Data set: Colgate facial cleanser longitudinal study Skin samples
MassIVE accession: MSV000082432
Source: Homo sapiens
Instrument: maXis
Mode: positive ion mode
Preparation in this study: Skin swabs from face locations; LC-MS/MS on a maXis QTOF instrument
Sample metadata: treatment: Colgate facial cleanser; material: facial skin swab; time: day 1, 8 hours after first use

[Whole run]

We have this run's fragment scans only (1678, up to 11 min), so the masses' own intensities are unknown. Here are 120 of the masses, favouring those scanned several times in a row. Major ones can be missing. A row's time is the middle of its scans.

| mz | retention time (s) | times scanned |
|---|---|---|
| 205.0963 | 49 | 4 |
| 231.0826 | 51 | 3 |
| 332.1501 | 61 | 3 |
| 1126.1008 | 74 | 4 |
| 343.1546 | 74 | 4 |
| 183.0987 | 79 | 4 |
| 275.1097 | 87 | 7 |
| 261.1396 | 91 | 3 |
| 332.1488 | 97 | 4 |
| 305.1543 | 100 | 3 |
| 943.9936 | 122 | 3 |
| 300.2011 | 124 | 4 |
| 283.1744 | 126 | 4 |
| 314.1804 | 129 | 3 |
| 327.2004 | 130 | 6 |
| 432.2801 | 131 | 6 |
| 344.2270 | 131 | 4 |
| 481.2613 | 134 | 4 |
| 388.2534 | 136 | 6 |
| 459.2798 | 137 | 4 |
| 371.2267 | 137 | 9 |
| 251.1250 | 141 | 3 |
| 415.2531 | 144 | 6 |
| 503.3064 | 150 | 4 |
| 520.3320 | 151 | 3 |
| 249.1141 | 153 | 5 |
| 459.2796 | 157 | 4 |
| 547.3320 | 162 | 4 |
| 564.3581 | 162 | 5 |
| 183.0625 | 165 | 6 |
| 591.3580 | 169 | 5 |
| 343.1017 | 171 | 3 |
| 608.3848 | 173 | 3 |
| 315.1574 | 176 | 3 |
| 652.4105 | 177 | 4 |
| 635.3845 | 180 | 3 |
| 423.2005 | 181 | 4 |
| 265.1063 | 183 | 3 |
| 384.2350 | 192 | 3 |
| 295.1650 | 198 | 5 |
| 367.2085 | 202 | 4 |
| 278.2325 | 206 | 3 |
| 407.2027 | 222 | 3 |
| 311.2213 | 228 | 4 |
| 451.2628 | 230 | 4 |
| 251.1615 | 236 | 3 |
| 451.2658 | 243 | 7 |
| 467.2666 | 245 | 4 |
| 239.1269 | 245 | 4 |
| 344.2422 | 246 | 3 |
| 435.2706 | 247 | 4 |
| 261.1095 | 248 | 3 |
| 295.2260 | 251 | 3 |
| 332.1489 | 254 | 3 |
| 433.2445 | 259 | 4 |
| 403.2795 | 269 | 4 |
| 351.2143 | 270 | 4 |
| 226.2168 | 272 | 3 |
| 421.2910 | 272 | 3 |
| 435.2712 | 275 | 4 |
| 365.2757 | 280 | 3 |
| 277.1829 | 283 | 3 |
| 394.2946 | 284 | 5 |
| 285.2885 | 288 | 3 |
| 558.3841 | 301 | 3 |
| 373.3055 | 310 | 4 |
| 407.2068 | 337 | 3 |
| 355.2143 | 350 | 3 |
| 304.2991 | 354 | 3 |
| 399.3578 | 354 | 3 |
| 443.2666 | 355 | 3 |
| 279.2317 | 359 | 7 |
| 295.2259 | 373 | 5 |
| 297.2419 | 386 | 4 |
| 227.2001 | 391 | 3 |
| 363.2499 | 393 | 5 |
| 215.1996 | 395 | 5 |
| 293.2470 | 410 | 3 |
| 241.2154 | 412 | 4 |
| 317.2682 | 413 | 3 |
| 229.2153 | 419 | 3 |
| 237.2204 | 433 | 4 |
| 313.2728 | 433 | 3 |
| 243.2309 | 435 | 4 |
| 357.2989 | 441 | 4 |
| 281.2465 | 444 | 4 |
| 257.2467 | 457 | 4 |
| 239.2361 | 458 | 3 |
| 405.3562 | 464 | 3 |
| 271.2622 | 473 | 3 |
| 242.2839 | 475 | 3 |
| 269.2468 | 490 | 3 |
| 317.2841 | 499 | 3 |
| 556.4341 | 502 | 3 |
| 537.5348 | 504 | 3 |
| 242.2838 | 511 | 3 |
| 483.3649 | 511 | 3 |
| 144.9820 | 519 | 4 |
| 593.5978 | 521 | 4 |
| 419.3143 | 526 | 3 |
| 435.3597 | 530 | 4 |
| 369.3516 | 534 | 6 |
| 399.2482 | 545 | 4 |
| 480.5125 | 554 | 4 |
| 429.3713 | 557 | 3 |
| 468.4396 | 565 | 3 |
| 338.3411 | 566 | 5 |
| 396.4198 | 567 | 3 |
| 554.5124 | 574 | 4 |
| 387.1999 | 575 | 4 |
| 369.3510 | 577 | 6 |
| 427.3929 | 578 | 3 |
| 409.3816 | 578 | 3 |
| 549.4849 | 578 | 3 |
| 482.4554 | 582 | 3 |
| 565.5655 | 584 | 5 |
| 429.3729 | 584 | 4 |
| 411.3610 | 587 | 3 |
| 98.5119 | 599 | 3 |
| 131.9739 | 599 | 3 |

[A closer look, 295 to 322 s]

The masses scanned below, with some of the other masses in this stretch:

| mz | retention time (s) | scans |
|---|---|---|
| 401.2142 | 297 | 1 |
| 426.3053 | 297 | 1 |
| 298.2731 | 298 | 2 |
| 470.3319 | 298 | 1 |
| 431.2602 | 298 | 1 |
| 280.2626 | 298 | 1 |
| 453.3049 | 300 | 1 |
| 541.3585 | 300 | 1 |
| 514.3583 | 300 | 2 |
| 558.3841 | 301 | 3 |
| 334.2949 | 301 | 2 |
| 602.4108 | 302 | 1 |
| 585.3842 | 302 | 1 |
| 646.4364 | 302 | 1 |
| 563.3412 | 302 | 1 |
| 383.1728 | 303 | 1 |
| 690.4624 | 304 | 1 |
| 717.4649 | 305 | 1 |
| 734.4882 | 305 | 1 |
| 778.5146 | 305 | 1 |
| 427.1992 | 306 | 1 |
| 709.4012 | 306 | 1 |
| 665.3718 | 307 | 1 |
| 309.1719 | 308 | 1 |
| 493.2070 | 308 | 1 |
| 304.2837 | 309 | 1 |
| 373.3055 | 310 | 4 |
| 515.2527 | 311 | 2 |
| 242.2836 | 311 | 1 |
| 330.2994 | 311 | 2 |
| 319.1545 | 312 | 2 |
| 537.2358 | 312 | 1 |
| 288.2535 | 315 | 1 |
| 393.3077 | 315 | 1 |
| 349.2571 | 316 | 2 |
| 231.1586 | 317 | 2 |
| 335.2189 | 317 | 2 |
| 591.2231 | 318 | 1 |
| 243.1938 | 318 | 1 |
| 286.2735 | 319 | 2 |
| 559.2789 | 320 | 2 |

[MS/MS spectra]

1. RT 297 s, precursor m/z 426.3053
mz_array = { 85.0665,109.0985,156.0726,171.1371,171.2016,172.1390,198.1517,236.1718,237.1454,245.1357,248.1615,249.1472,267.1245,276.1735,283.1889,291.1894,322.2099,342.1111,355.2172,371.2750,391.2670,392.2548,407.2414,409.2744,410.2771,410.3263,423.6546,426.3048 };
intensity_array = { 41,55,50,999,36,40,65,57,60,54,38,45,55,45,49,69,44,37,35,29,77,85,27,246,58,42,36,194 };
Likely formula C20H40O8 ([M+NH4]+, ion C20H44NO8+). Class: Fatty Acyls. A better scan would help confirm this.
Peak formulas, by exact mass: m/z 426.3048 precursor; m/z 391.2670 C20H39O7+ (H2O + NH3 lost); m/z 171.1371 C10H19O2+
Structure candidates for C20H40O8 [M+NH4]+, most likely first: CCCCCCCC(=O)OCCOCCOCCOCCOCCOCCO: 29%; CCCCC(CC)C(=O)OCCOCCOCCOCCOCCOCCO: 24%; not listed: 47%

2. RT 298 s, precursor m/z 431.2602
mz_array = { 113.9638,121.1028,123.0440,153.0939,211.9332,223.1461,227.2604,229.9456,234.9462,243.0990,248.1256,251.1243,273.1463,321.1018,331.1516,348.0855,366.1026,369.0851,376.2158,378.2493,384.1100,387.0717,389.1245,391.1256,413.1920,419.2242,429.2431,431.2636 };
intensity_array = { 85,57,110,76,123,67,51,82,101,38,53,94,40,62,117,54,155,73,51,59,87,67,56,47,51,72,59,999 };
Appears at about the same time as scan 1, and together they fit one molecule, C20H40O8, as [M+NH4]+ there and [M+Na]+ here. The ion is then C20H40NaO8+.

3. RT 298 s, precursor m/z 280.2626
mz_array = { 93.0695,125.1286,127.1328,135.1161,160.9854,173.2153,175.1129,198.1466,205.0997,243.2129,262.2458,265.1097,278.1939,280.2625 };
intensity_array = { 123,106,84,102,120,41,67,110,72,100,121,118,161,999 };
Ion formula probably C18H34NO+. A better scan would help confirm this.

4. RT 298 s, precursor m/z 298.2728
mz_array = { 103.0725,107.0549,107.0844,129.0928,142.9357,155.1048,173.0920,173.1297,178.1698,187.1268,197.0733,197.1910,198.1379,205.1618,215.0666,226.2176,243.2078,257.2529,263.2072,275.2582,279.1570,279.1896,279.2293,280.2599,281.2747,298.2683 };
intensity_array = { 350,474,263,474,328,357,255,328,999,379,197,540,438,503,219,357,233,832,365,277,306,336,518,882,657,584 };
The ion is C18H36NO2+.

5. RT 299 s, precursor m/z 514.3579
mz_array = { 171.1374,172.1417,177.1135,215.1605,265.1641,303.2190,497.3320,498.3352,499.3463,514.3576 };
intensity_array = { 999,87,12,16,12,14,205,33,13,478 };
Tentatively CCCCCCCC(=O)OCCOCCOCCOCCOCCOCCOCCOCCO or a related isomer (C24H48O10, [M+NH4]+).
Peak formulas, by exact mass: m/z 514.3576 precursor; m/z 497.3320 C24H49O10+ (NH3 lost); m/z 171.1374 C10H19O2+
Structure candidates for C24H48O10 [M+NH4]+, most likely first: CCCCCCCC(=O)OCCOCCOCCOCCOCCOCCOCCOCCO: 42%; CCCCC(CC)C(=O)OCCOCCOCCOCCOCCOCCOCCOCCO: 23%; not listed: 35%

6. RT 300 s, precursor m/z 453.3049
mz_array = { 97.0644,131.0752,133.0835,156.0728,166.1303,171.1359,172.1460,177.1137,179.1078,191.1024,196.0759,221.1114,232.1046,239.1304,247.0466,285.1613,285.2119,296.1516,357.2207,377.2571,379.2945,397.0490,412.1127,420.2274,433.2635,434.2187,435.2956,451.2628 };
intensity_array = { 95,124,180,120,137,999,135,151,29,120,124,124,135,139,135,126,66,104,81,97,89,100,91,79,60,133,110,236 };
The ion is C22H45O9+. A better scan would help confirm this. Some main peaks are unassigned, so the spectrum may be mixed.

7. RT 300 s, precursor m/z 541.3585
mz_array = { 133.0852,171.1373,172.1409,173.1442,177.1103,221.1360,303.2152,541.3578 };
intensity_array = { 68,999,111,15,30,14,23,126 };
Tentatively CCCCCCCC(=O)OCCOCCOCCOCCOCCOCCOCCOCCOCCO (C26H52O11, [M+H]+). Class: Fatty Acyls.
Peak formulas, by exact mass: m/z 541.3578 precursor; m/z 171.1373 C10H19O2+; m/z 133.0852 C6H13O3+
Structure candidates for C26H52O11 [M+H]+, most likely first: CCCCCCCC(=O)OCCOCCOCCOCCOCCOCCOCCOCCOCCO: 52%; CCCCC(CC)C(=O)OCCOCCOCCOCCOCCOCCOCCOCCOCCO: 14%; not listed: 34%

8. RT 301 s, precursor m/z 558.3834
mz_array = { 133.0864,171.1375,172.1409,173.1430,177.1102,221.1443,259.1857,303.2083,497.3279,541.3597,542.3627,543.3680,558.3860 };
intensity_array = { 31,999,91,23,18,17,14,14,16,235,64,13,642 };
Elutes with scan 7, and the two masses fit one molecule, C26H52O11, as [M+H]+ there and [M+NH4]+ here. [M+NH4]+ of C26H52O11, probably CCCCCCCC(=O)OCCOCCOCCOCCOCCOCCOCCOCCOCCO. Class: Fatty Acyls.
Peak formulas, by exact mass: m/z 558.3860 precursor; m/z 541.3597 C26H53O11+ (NH3 lost); m/z 171.1375 C10H19O2+ (*CCOC(=O)CCCCCCC)
Structure candidates for C26H52O11 [M+NH4]+, most likely first: CCCCCCCC(=O)OCCOCCOCCOCCOCCOCCOCCOCCOCCO: 73%; CCCCC(CC)C(=O)OCCOCCOCCOCCOCCOCCOCCOCCOCCO: 5%; not listed: 22%

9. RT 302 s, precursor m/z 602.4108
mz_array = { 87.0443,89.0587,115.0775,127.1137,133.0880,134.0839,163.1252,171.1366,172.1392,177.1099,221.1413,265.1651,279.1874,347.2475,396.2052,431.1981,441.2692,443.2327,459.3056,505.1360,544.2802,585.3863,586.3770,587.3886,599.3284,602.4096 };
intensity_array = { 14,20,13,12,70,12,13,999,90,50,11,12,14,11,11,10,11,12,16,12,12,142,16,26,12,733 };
Ion formula probably C28H60NO12+. This ion alone may not settle the call.
Peak formulas, by exact mass: m/z 602.4096 precursor; m/z 585.3863 C28H57O12+ (NH3 lost); m/z 171.1366 C10H19O2+

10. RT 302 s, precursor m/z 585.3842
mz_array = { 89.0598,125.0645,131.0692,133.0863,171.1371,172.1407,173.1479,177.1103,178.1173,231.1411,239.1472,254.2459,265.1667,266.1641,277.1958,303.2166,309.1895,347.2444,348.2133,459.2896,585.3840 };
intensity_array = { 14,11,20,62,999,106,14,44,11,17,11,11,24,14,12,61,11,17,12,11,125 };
Tentatively CCCCCCCC(=O)OCCOCCOCCOCCOCCOCCOCCOCCOCCOCCO (C28H56O12, [M+H]+).
Peak formulas, by exact mass: m/z 585.3840 precursor; m/z 303.2166 C16H31O5+; m/z 171.1371 C10H19O2+; m/z 133.0863 C6H13O3+
Structure candidates for C28H56O12 [M+H]+, most likely first: CCCCCCCC(=O)OCCOCCOCCOCCOCCOCCOCCOCCOCCOCCO: 55%; CCCCC(CC)C(=O)OCCOCCOCCOCCOCCOCCOCCOCCOCCOCCO: 11%; not listed: 34%

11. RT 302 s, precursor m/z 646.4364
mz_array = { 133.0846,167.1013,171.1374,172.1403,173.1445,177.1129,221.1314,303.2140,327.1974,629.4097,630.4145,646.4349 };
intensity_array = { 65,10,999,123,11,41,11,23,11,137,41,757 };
[M+NH4]+ of C30H60O13, probably CCCCCCCC(=O)OCCOCCOCCOCCOCCOCCOCCOCCOCCOCCOCCO. Class: Fatty Acyls.
Peak formulas, by exact mass: m/z 646.4349 precursor; m/z 629.4097 C30H61O13+ (NH3 lost); m/z 177.1129 C8H17O4+ (*CCOCCOCCOCCO); m/z 171.1374 C10H19O2+ (*CCOC(=O)CCCCCCC); m/z 133.0846 C6H13O3+ (*CCOCCOCCO)
Structure candidates for C30H60O13 [M+NH4]+, most likely first: CCCCCCCC(=O)OCCOCCOCCOCCOCCOCCOCCOCCOCCOCCOCCO: 72%; CCCCC(CC)C(=O)OCCOCCOCCOCCOCCOCCOCCOCCOCCOCCOCCO: 7%; not listed: 21%

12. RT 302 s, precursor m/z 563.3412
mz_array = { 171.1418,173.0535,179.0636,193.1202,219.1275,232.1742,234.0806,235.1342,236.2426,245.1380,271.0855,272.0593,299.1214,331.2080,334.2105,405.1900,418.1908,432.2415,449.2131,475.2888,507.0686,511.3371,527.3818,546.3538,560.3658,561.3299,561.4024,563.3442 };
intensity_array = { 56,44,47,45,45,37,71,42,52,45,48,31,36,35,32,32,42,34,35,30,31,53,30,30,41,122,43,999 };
Comes out with scan 8, and together they fit one molecule, C26H52O11, as [M+NH4]+ there and [M+Na]+ here. The ion is then C26H52NaO11+.

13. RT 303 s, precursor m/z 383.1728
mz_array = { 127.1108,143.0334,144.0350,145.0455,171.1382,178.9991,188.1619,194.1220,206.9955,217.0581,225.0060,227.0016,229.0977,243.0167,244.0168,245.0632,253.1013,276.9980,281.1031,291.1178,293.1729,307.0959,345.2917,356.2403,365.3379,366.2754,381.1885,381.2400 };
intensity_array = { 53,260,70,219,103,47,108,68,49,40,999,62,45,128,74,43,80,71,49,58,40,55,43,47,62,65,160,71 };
Ion formula probably C16H31O8S+.
Peak formulas, by exact mass: m/z 281.1031 C11H21O6S+ (C5H10O2 lost); m/z 243.0167 C6H11O8S+ (C10H20 lost); m/z 225.0060 C6H9O7S+ (C10H22O lost); m/z 206.9955 C6H7O6S+; m/z 178.9991 C5H7O5S+; m/z 171.1382 C10H19O2+; m/z 143.0334 C6H7O4+; m/z 127.1108 C8H15O+

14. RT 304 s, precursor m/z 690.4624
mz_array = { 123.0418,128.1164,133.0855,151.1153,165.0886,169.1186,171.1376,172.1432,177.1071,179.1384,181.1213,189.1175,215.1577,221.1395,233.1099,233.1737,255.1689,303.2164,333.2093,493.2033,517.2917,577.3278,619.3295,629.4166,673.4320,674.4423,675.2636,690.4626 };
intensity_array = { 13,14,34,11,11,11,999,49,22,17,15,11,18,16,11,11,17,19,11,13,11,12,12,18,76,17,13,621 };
[M+NH4]+ of C32H64O14, probably CCCCCCCC(=O)OCCOCCOCCOCCOCCOCCOCCOCCOCCOCCOCCOCCO.
Peak formulas, by exact mass: m/z 690.4626 precursor; m/z 673.4320 C32H65O14+ (NH3 lost); m/z 171.1376 C10H19O2+ (*CCOC(=O)CCCCCCC)
Structure candidates for C32H64O14 [M+NH4]+, most likely first: CCCCCCCC(=O)OCCOCCOCCOCCOCCOCCOCCOCCOCCOCCOCCOCCO: 76%; not listed: 24%

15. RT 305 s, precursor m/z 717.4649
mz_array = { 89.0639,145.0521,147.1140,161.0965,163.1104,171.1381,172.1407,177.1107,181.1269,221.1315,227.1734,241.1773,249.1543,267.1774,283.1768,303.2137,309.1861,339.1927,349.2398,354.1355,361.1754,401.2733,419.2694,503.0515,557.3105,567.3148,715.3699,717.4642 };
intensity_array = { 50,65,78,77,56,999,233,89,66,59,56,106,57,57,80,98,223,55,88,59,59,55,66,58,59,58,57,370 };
Tentatively CCCCCCCC(=O)OCCOCCOCCOCCOCCOCCOCCOCCOCCOCCOCCOCCOCCO (C34H68O15, [M+H]+). Class: Fatty Acyls. A better scan would help confirm this.
Peak formulas, by exact mass: m/z 717.4642 precursor; m/z 339.1927 C22H27O3+; m/z 309.1861 C21H25O2+; m/z 303.2137 C16H31O5+; m/z 283.1768 C12H27O7+; m/z 221.1315 C17H17+; m/z 177.1107 C8H17O4+; m/z 171.1381 C10H19O2+; m/z 163.1104 C11H15O+; m/z 161.0965 C11H13O+
Structure candidates for C34H68O15 [M+H]+, most likely first: CCCCCCCC(=O)OCCOCCOCCOCCOCCOCCOCCOCCOCCOCCOCCOCCOCCO: 68%; not listed: 32%

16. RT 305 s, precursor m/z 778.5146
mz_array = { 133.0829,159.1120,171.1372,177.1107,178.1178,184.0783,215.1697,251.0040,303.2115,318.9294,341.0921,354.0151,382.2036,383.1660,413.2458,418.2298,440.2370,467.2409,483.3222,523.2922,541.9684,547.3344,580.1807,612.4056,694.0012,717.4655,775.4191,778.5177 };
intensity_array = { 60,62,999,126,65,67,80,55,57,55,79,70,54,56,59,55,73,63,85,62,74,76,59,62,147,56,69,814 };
Ion formula probably C36H76NO16+. This ion alone may not settle the call.
Peak formulas, by exact mass: m/z 778.5177 precursor; m/z 717.4655 C34H69O15+ (C2H7NO lost); m/z 547.3344 C24H51O13+; m/z 418.2298 C16H36NO11+; m/z 413.2458 C29H33O2+; m/z 303.2115 C23H27+; m/z 251.0040 C7H7O10+; m/z 177.1107 C8H17O4+; m/z 171.1372 C10H19O2+

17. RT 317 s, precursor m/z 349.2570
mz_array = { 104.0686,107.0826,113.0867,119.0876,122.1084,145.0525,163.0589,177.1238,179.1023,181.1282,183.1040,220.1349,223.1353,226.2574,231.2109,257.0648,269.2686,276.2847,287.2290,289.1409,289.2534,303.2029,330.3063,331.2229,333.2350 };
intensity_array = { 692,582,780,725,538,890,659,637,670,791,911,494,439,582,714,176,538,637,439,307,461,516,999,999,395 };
Ion formula probably C18H37O6+. A better scan would help confirm this.

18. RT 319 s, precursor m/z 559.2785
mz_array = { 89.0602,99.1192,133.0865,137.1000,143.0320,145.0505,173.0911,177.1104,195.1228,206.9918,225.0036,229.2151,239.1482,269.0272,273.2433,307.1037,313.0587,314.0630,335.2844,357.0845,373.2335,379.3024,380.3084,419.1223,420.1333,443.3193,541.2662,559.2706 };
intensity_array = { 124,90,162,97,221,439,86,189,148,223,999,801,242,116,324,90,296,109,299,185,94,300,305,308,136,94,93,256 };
Likely formula C24H46O12S ([M+H]+, ion C24H47O12S+). Class: Fatty Acyls.
Peak formulas, by exact mass: m/z 541.2662 C24H45O11S+ (H2O lost); m/z 419.1223 C14H27O12S+ (C10H20 lost); m/z 379.3024 C20H43O6+ (C4H4O6S lost); m/z 357.0845 C12H21O10S+; m/z 313.0587 C10H17O9S+; m/z 307.1037 C12H19O9+; m/z 273.2433 C16H33O3+; m/z 239.1482 C10H23O6+; m/z 229.2151 C14H29O2+; m/z 225.0036 C9H5O7+; m/z 195.1228 C8H19O5+; m/z 177.1104 C8H17O4+; m/z 145.0505 C6H9O4+; m/z 133.0865 C6H13O3+; m/z 89.0602 C4H9O2+
Structure candidates for C24H46O12S [M+H]+, most likely first: CCCCCCCCCCOCCOCCOCCOCCOCCOC(=O)CC(C(=O)O)S(=O)(=O)O (in silico): 10%; CCCCCCCCCCOCCOCCOCCOCCOCCOC(=O)C(CC(=O)O)S(=O)(=O)O (in silico): 4%; not listed: 86%

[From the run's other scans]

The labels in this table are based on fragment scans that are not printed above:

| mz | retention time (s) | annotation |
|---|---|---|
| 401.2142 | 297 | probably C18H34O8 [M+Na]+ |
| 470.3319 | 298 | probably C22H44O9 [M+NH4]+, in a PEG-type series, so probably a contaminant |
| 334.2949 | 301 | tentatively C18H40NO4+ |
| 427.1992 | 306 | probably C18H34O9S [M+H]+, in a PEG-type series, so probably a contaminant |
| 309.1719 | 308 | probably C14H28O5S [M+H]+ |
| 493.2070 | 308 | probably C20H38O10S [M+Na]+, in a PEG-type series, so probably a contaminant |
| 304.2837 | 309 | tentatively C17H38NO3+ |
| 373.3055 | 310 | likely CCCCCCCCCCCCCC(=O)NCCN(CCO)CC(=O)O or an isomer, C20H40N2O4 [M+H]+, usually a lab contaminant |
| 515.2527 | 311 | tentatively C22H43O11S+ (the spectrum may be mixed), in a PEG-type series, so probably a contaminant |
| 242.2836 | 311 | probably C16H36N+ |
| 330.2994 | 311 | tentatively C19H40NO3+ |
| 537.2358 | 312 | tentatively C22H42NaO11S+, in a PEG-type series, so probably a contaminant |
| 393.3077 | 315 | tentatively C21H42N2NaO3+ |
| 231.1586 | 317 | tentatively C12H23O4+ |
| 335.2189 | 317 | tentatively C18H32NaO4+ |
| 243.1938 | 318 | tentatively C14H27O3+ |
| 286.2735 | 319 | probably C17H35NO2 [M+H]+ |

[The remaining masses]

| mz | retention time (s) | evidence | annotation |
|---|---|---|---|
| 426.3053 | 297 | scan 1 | probably C20H40O8 [M+NH4]+, in a PEG-type series, so probably a contaminant |
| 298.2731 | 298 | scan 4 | probably C18H36NO2+ |
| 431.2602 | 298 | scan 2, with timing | probably [M+Na]+ of the molecule that gives 426.3053 (C20H40O8), in a PEG-type series, so probably a contaminant |
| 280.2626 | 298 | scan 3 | tentatively C18H34NO+ |
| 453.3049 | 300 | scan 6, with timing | probably [M+H]+ of the molecule that gives 470.3319 (C22H44O9), in a PEG-type series, so probably a contaminant |
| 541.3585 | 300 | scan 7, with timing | probably [M+H]+ of the molecule that gives 558.3841 (likely CCCCCCCC(=O)OCCOCCOCCOCCOCCOCCOCCOCCOCCO), usually a lab contaminant |
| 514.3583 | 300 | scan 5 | tentatively CCCCCCCC(=O)OCCOCCOCCOCCOCCOCCOCCOCCO or an isomer, C24H48O10 [M+NH4]+, usually a lab contaminant |
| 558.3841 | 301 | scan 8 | likely CCCCCCCC(=O)OCCOCCOCCOCCOCCOCCOCCOCCOCCO, C26H52O11 [M+NH4]+, usually a lab contaminant |
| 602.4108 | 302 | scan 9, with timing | probably [M+NH4]+ of the molecule that gives 585.3842 (tentatively CCCCCCCC(=O)OCCOCCOCCOCCOCCOCCOCCOCCOCCOCCO), usually a lab contaminant |
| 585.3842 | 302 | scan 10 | tentatively CCCCCCCC(=O)OCCOCCOCCOCCOCCOCCOCCOCCOCCOCCO, C28H56O12 [M+H]+, usually a lab contaminant |
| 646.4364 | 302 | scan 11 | likely CCCCCCCC(=O)OCCOCCOCCOCCOCCOCCOCCOCCOCCOCCOCCO, C30H60O13 [M+NH4]+, usually a lab contaminant |
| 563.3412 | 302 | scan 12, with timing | probably [M+Na]+ of the molecule that gives 558.3841 (likely CCCCCCCC(=O)OCCOCCOCCOCCOCCOCCOCCOCCOCCO), usually a lab contaminant |
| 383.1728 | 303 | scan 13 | tentatively C16H31O8S+, in a PEG-type series, so probably a contaminant |
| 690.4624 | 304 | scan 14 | likely CCCCCCCC(=O)OCCOCCOCCOCCOCCOCCOCCOCCOCCOCCOCCOCCO, C32H64O14 [M+NH4]+, usually a lab contaminant |
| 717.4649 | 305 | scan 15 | tentatively CCCCCCCC(=O)OCCOCCOCCOCCOCCOCCOCCOCCOCCOCCOCCOCCOCCO, C34H68O15 [M+H]+, usually a lab contaminant |
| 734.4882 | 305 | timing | probably [M+NH4]+ of the molecule that gives 717.4649 (C34H68O15), usually a lab contaminant |
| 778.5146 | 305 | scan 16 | tentatively C36H76NO16+, in a PEG-type series, so probably a contaminant |
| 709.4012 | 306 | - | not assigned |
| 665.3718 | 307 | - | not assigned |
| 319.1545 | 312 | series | likely an ethoxylated polymer, one of a series 44.026 Da apart in neutral mass |
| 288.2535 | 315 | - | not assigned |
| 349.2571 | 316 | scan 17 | tentatively C18H37O6+ |
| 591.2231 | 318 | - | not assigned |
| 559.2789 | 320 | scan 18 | probably C24H46O12S [M+H]+, in a PEG-type series, so probably a contaminant |

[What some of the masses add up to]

- At 297 s, 2 masses probably come from one molecule, C20H40O8, in a PEG-type series, so probably a contaminant: 426.3053 [M+NH4]+ and 431.2602 [M+Na]+.
- At 298 s, 2 masses probably come from one molecule, C22H44O9, in a PEG-type series, so probably a contaminant: 470.3319 [M+NH4]+ and 453.3049 [M+H]+.
- At 301 s, 3 masses probably come from one molecule, likely CCCCCCCC(=O)OCCOCCOCCOCCOCCOCCOCCOCCOCCO (C26H52O11), usually a lab contaminant: 558.3841 [M+NH4]+, 541.3585 [M+H]+ and 563.3412 [M+Na]+.
- At 302 s, 2 masses probably come from one molecule, tentatively CCCCCCCC(=O)OCCOCCOCCOCCOCCOCCOCCOCCOCCOCCO (C28H56O12), usually a lab contaminant: 585.3842 [M+H]+ and 602.4108 [M+NH4]+.
- At 305 s, 2 masses probably come from one molecule, tentatively CCCCCCCC(=O)OCCOCCOCCOCCOCCOCCOCCOCCOCCOCCOCCOCCOCCO (C34H68O15), usually a lab contaminant: 717.4649 [M+H]+ and 734.4882 [M+NH4]+.